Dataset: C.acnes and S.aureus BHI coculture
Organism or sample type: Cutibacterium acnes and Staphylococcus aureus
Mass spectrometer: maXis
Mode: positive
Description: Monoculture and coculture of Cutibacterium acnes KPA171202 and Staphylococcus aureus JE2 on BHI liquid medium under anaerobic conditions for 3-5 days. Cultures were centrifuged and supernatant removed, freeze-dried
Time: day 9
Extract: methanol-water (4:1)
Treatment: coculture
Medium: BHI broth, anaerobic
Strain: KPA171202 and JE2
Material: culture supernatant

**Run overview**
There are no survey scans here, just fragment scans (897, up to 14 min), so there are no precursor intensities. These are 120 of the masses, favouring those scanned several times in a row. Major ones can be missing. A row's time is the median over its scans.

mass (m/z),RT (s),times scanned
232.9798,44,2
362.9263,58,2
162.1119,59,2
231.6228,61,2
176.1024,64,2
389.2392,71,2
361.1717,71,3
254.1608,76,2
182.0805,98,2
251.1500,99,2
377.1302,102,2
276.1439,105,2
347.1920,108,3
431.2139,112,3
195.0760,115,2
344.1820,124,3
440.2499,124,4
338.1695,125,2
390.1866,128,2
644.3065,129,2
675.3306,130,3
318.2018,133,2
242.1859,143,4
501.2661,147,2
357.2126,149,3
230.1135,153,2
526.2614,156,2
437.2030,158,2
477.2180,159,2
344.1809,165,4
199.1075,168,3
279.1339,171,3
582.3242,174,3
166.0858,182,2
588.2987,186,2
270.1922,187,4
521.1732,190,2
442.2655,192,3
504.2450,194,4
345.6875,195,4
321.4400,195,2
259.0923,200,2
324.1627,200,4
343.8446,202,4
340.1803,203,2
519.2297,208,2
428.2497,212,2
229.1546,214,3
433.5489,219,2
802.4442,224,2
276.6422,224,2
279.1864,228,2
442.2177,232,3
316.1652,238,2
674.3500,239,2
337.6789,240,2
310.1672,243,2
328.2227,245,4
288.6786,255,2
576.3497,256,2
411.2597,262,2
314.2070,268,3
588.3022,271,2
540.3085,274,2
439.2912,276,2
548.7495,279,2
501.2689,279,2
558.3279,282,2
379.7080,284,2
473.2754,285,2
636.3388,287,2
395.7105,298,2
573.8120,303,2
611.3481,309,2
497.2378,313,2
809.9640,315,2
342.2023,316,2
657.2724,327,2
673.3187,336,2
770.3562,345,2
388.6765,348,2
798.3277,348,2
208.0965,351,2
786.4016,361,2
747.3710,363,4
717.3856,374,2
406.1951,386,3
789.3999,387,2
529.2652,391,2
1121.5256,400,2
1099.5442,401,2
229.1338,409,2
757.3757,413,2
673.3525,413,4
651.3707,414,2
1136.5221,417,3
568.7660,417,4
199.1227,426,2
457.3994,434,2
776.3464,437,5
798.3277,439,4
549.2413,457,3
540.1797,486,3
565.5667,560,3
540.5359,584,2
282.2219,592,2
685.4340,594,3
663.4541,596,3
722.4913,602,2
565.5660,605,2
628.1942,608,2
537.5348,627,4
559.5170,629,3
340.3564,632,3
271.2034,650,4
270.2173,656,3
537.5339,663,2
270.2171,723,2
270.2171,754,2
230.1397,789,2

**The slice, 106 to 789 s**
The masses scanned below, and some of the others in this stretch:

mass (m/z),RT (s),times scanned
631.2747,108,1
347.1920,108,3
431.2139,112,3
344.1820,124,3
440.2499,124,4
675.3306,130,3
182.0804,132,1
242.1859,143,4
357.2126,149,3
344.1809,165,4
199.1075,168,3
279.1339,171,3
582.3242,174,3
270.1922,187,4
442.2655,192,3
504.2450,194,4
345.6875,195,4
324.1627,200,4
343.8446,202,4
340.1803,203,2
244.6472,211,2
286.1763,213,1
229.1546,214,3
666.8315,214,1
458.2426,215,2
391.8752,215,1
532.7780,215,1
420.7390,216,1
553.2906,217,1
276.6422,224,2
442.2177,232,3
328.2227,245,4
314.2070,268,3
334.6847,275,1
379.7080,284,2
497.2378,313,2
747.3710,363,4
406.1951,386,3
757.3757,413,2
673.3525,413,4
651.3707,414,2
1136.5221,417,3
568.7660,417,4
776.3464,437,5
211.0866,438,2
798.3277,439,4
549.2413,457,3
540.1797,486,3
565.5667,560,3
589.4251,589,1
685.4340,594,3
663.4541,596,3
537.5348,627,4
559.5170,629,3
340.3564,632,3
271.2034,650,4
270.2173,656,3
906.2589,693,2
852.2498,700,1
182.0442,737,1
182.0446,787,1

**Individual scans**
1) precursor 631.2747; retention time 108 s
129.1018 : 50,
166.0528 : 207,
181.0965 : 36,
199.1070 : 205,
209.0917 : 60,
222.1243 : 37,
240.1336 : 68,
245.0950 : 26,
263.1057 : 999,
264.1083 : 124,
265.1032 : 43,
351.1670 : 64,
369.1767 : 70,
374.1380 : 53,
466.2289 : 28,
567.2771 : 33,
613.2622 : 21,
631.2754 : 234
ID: Ion C26H43N6O10S+, likely [M+H]+ of C26H42N6O10S; structure open. Confidence 0.89.
Possible structures for C26H42N6O10S [M+H]+ (probability): CS(=O)CCC(NC(=O)C1CCCN1C(=O)C(CCC(=O)O)NC(=O)C(CCCCN)NC(=O)C1CCC(=O)N1)C(=O)O (in silico) (0.21); not listed (0.79)
Fragment ions: 129.1018 = C6H13N2O+; 166.0528 = C5H12NO3S+; 199.1070 = C9H15N2O3+; 209.0917 = C10H13N2O3+; 240.1336 = C11H18N3O3+; 351.1670 = C13H27N4O5S+; 631.2754 = C26H43N6O10S+ precursor

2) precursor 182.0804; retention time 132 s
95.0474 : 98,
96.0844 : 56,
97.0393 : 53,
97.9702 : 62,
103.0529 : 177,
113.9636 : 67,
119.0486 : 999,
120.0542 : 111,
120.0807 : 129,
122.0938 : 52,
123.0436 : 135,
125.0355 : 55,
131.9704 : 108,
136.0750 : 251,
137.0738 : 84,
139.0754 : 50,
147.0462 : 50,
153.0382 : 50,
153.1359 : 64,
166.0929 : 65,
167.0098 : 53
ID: Likely Tyrosine, NC(Cc1ccc(O)cc1)C(=O)O (C9H11NO3, [M+H]+). Confidence 0.88. Likely class: Carboxylic acids and derivatives. A better scan would help confirm this.
Possible structures for C9H11NO3 [M+H]+ (probability): Tyrosine, NC(Cc1ccc(O)cc1)C(=O)O (0.88); not listed (0.12)
Fragment ions: 103.0529 = C8H7+; 119.0486 = C8H7O+; 120.0807 = C8H10N+ phenylalanine immonium; 123.0436 = C7H7O2+; 136.0750 = C8H10NO+ tyrosine immonium; 139.0754 = C8H11O2+

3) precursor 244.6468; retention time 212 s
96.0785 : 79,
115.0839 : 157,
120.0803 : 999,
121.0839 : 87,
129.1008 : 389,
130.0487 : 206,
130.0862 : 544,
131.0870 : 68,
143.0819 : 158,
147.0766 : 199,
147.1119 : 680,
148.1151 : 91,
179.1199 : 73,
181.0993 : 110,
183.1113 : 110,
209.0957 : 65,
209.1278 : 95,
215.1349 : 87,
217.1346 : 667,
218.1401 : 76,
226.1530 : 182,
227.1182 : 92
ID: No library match. No formula scored well.

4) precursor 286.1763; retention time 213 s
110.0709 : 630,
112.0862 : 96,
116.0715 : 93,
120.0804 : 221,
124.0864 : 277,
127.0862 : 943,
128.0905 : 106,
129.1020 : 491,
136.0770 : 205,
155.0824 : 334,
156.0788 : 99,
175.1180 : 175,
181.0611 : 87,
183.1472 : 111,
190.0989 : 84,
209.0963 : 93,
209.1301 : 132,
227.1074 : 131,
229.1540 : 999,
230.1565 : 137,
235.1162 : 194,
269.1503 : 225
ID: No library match. Formula candidates: C13H24N3O4+, score 0.69. If right, neutral C13H23N3O4, [M+H]+. Under C13H24N3O4+: fragments: 229.1540 C11H21N2O3+, 129.1020 C6H13N2O+, 127.0862 C6H11N2O+, 124.0864 C6H10N3+, 120.0804 C8H10N+, 112.0862 C5H10N3+, 110.0709 C5H8N3+.

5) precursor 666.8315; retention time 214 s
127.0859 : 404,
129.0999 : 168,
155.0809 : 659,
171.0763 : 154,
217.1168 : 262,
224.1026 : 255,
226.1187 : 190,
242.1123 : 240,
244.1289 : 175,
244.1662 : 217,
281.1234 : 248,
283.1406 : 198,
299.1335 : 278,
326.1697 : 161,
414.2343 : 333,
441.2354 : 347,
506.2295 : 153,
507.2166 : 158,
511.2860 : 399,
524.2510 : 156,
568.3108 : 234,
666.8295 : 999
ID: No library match. No formula scored well. Small ions: 155.0809 C7H11N2O2+, 127.0859 C6H11N2O+.

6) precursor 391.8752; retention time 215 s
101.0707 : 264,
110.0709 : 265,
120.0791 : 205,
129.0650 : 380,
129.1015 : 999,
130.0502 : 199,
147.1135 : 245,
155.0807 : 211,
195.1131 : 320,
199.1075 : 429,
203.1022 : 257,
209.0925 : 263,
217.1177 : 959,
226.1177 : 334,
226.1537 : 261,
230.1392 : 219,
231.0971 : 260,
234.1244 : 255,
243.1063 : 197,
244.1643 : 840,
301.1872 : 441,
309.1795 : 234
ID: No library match. No formula scored well. Small ions: 155.0807 C7H11N2O2+, 129.1015 C6H13N2O+, 129.0650 C5H9N2O2+, 110.0709 C5H8N3+, 101.0707 C4H9N2O+. Often a marker: 110.0709 (histidine immonium); isomers are possible.

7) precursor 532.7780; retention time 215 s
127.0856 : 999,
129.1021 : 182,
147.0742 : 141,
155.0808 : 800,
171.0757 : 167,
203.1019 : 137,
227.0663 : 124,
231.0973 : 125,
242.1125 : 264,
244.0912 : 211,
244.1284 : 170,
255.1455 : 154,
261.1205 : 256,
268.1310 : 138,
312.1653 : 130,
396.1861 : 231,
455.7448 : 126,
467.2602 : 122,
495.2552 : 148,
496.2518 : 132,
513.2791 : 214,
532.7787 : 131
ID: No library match. No formula scored well. Small ions: 171.0757 C7H11N2O3+, 155.0808 C7H11N2O2+, 129.1021 C6H13N2O+.

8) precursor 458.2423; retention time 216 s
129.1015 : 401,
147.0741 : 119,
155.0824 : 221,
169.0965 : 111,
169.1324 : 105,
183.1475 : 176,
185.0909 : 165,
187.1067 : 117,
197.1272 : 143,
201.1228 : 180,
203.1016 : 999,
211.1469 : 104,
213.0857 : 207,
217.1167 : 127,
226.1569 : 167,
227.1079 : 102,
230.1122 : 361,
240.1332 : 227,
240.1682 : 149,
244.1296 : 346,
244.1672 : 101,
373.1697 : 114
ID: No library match. No formula scored well. Small ions: 169.0965 C8H13N2O2+, 129.1015 C6H13N2O+.

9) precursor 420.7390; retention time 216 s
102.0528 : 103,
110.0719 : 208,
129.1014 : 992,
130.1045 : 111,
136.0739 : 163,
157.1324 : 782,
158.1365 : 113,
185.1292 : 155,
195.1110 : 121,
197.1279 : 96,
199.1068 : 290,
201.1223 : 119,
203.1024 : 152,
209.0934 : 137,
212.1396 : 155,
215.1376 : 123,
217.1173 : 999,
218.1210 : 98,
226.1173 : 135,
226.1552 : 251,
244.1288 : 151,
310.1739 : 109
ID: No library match. No formula scored well.

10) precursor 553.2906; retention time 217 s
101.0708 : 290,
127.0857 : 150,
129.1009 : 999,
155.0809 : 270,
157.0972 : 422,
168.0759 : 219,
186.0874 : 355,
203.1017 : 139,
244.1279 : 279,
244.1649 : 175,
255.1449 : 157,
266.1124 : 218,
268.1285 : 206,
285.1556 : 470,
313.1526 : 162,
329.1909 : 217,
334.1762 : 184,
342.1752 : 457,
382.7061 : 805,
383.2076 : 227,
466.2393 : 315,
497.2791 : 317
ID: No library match. No formula scored well. Small ions: 168.0759 C7H10N3O2+, 155.0809 C7H11N2O2+, 101.0708 C4H9N2O+.

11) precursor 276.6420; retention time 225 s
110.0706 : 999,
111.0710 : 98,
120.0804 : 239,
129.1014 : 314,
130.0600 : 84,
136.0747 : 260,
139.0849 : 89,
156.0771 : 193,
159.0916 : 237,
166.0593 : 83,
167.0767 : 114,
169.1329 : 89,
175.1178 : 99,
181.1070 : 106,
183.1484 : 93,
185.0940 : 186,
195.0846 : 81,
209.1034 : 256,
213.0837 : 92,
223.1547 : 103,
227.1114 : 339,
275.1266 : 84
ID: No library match. No formula scored well.

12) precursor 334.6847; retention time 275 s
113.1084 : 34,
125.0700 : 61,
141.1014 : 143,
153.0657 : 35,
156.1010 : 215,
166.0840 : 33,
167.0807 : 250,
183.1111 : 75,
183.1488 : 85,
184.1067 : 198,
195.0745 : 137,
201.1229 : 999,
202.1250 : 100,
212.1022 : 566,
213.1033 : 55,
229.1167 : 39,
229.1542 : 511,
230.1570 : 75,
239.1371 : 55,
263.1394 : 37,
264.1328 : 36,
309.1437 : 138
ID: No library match. No formula scored well.

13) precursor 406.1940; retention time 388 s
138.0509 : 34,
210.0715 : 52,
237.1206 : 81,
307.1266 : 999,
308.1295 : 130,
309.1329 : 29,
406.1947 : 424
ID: Ion C18H29N3NaO6+, likely [M+Na]+ of C18H29N3O6; structure open. Confidence 0.99.
Fragment ions: 210.0715 = C5H12N3O6+; 237.1206 = C10H18N2NaO3+; 307.1266 = C15H19N2O5+; 406.1947 = C18H29N3NaO6+ precursor

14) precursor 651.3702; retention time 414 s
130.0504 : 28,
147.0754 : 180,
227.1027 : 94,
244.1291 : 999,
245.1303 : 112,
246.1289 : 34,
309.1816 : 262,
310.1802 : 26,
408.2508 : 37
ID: Ion C31H51N6O9+, likely [M+H]+ of C31H50N6O9; structure open. Confidence 0.93.
Fragment ions: 147.0754 = C5H11N2O3+; 227.1027 = C11H11N6+; 309.1816 = C17H21N6+

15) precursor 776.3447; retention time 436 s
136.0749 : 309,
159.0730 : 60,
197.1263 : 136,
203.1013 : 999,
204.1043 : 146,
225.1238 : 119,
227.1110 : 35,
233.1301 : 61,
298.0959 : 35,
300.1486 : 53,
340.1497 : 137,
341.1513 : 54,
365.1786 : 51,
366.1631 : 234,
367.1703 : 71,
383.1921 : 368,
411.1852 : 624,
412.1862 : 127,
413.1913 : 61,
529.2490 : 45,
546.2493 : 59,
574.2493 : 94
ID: Ion C35H50N7O13+, likely [M+H]+ of C35H49N7O13; structure open. Confidence 0.93. Likely class: Polypeptides.
Possible structures for C35H49N7O13 [M+H]+ (probability): CC(C)CC(NC(=O)C1CCC(=O)N1)C(=O)NC(CC(=O)O)C(=O)NC(C)C(=O)NC(Cc1ccc(O)cc1)C(=O)N1CCCC1C(=O)NC(CO)C(=O)O (in silico) (0.10); not listed (0.90)
Fragment ions: 136.0749 = C8H10NO+; 197.1263 = C8H15N5O+•; 203.1013 = C8H15N2O4+; 300.1486 = C20H18N3+; 529.2490 = C23H37N4O10+; 546.2493 = C21H36N7O10+

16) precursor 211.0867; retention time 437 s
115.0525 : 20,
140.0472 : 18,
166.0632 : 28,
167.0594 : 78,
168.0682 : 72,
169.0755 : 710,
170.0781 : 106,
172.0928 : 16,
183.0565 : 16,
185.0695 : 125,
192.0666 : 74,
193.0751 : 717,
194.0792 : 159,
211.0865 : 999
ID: Putatively 1-acetyl beta carboline (C13H10N2O, [M+H]+): CC(=O)c1nccc2c1[nH]c1ccccc12 A positional isomer or stereoisomer could give the same spectrum. (Alkaloids and derivatives / Harmala alkaloids).
Fragment ions: 167.0594 = C11H7N2+; 169.0755 = C11H9N2+; 185.0695 = C11H9N2O+; 192.0666 = C13H8N2+•; 193.0751 = C13H9N2+; 211.0865 = C13H11N2O+ precursor

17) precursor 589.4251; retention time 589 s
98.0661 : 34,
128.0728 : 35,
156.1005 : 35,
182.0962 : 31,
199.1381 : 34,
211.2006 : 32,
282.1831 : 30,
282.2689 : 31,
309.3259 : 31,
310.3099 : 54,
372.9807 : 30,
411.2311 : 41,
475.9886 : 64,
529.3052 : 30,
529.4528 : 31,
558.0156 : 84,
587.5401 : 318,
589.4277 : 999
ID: Best ion formula, uncertain: C30H62NaO9+. Another ion of the same compound would help confirm this.

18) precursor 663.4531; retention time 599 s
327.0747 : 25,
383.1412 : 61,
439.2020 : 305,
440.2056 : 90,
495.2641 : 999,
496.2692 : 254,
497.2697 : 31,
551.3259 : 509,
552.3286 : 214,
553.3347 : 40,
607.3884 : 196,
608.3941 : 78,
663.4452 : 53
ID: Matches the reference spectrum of Tris(2,4-di-tert-butylphenyl)phosphate. Formula C42H63O4P, ion [M+H]+, structure CC(C)(C)c1ccc(OP(=O)(Oc2ccc(C(C)(C)C)cc2C(C)(C)C)Oc2ccc(C(C)(C)C)cc2C(C)(C)C)c(C(C)(C)C)c1. Class: Organic phosphoric acids and derivatives.
Fragment ions: 439.2020 = C26H32O4P+; 495.2641 = C30H40O4P+; 551.3259 = C34H48O4P+; 607.3884 = C38H56O4P+; 663.4452 = C42H64O4P+ precursor

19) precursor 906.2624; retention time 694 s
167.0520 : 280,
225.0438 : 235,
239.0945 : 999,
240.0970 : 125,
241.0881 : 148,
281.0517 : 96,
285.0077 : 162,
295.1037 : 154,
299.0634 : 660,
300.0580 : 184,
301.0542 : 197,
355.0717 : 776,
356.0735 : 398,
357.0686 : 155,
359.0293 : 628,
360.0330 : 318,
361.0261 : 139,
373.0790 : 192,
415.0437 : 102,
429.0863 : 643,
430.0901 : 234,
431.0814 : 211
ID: Likely siloxane background ion. Confidence 0.95.

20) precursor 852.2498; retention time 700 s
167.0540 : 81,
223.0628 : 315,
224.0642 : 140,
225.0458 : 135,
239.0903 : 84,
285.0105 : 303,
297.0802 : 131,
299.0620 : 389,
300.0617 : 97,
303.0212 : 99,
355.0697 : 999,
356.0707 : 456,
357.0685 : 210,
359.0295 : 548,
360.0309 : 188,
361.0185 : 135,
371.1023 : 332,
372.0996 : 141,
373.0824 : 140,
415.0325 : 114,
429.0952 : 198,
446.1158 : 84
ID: Likely siloxane background ion. Confidence 0.95.

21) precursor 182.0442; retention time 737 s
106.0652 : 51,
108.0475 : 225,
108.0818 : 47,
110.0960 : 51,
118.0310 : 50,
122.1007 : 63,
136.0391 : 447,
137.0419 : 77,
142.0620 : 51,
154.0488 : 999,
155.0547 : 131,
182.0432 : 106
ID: Best ion formula, uncertain: C8H8NO4+. This spectrum alone may not be enough to confirm it. Confidence 0.81.
Fragment ions: 136.0391 = C7H6NO2+; 154.0488 = C7H8NO3+; 182.0432 = C8H8NO4+ precursor

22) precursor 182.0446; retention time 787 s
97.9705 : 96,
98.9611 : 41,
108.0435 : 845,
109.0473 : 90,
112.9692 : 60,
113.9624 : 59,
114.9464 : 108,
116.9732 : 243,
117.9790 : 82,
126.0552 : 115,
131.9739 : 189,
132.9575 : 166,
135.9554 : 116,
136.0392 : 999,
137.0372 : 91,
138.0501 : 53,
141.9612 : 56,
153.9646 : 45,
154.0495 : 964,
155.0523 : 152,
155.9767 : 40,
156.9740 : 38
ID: Ion C8H8NO4+, likely [M+H]+ of C8H7NO4; structure open. Confidence 0.92.
Fragment ions: 108.0435 = C6H6NO+; 126.0552 = C6H8NO2+; 136.0392 = C7H6NO2+; 154.0495 = C7H8NO3+

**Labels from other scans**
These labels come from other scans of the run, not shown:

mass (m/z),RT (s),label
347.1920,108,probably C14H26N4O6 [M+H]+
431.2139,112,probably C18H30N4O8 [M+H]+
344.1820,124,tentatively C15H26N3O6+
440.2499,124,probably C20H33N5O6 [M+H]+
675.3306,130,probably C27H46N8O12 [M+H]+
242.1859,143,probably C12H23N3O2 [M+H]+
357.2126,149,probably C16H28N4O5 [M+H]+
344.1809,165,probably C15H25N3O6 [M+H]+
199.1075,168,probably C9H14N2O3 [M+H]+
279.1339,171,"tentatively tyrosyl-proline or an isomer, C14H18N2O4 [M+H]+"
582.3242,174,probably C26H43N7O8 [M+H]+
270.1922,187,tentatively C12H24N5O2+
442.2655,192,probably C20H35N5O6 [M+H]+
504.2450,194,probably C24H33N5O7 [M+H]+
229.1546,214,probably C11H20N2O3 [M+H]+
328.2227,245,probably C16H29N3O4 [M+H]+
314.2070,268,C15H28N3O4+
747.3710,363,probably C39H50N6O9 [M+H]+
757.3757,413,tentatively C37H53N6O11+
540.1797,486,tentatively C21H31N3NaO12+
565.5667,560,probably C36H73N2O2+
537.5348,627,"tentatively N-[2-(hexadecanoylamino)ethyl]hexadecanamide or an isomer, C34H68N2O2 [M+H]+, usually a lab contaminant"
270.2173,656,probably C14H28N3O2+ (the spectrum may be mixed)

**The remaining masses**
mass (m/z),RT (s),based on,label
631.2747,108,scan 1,probably C26H42N6O10S [M+H]+
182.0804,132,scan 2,"likely Tyrosine, C9H11NO3 [M+H]+"
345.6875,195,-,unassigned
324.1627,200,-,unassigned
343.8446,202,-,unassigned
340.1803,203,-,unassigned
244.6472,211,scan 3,unassigned
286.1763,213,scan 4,unassigned
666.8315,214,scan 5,unassigned
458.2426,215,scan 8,unassigned
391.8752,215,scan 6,unassigned
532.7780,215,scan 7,unassigned
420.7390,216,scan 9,unassigned
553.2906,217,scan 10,unassigned
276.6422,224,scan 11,unassigned
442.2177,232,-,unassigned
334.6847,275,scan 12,unassigned
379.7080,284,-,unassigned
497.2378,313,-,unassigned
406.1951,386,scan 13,probably C18H29N3O6 [M+Na]+
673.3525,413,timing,probably [M+Na]+ of the molecule that gives 651.3707 (C31H50N6O9)
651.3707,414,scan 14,probably C31H50N6O9 [M+H]+
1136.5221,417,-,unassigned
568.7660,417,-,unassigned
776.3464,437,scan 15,probably C35H49N7O13 [M+H]+
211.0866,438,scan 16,"putatively 1-acetyl beta carboline, C13H10N2O [M+H]+"
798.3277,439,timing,probably [M+Na]+ of the molecule that gives 776.3464 (C35H49N7O13)
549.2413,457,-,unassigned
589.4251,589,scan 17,tentatively C30H62NaO9+
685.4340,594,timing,"probably [M+Na]+ of the molecule that gives 663.4541 (putatively Tris(2,4-di-tert-butylphenyl)phosphate), usually a lab contaminant"
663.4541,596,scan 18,"putatively Tris(2,4-di-tert-butylphenyl)phosphate, C42H63O4P [M+H]+, usually a lab contaminant"
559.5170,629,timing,"probably [M+Na]+ of the molecule that gives 537.5348 (tentatively N-[2-(hexadecanoylamino)ethyl]hexadecanamide or an isomer), usually a lab contaminant"
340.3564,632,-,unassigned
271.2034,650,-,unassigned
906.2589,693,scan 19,probably a siloxane background ion
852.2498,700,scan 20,probably a siloxane background ion
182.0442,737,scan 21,tentatively C8H8NO4+
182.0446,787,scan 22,probably C8H7NO4 [M+H]+

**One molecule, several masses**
- At 414 s, 2 masses probably come from one molecule, C31H50N6O9: 651.3707 [M+H]+ and 673.3525 [M+Na]+.
- At 437 s, 2 masses probably come from one molecule, C35H49N7O13: 776.3464 [M+H]+ and 798.3277 [M+Na]+.
- At 596 s, 2 masses probably come from one molecule, putatively Tris(2,4-di-tert-butylphenyl)phosphate (C42H63O4P), usually a lab contaminant: 663.4541 [M+H]+ and 685.4340 [M+Na]+.
- At 627 s, 2 masses probably come from one molecule, tentatively N-[2-(hexadecanoylamino)ethyl]hexadecanamide or an isomer (C34H68N2O2), usually a lab contaminant: 537.5348 [M+H]+ and 559.5170 [M+Na]+.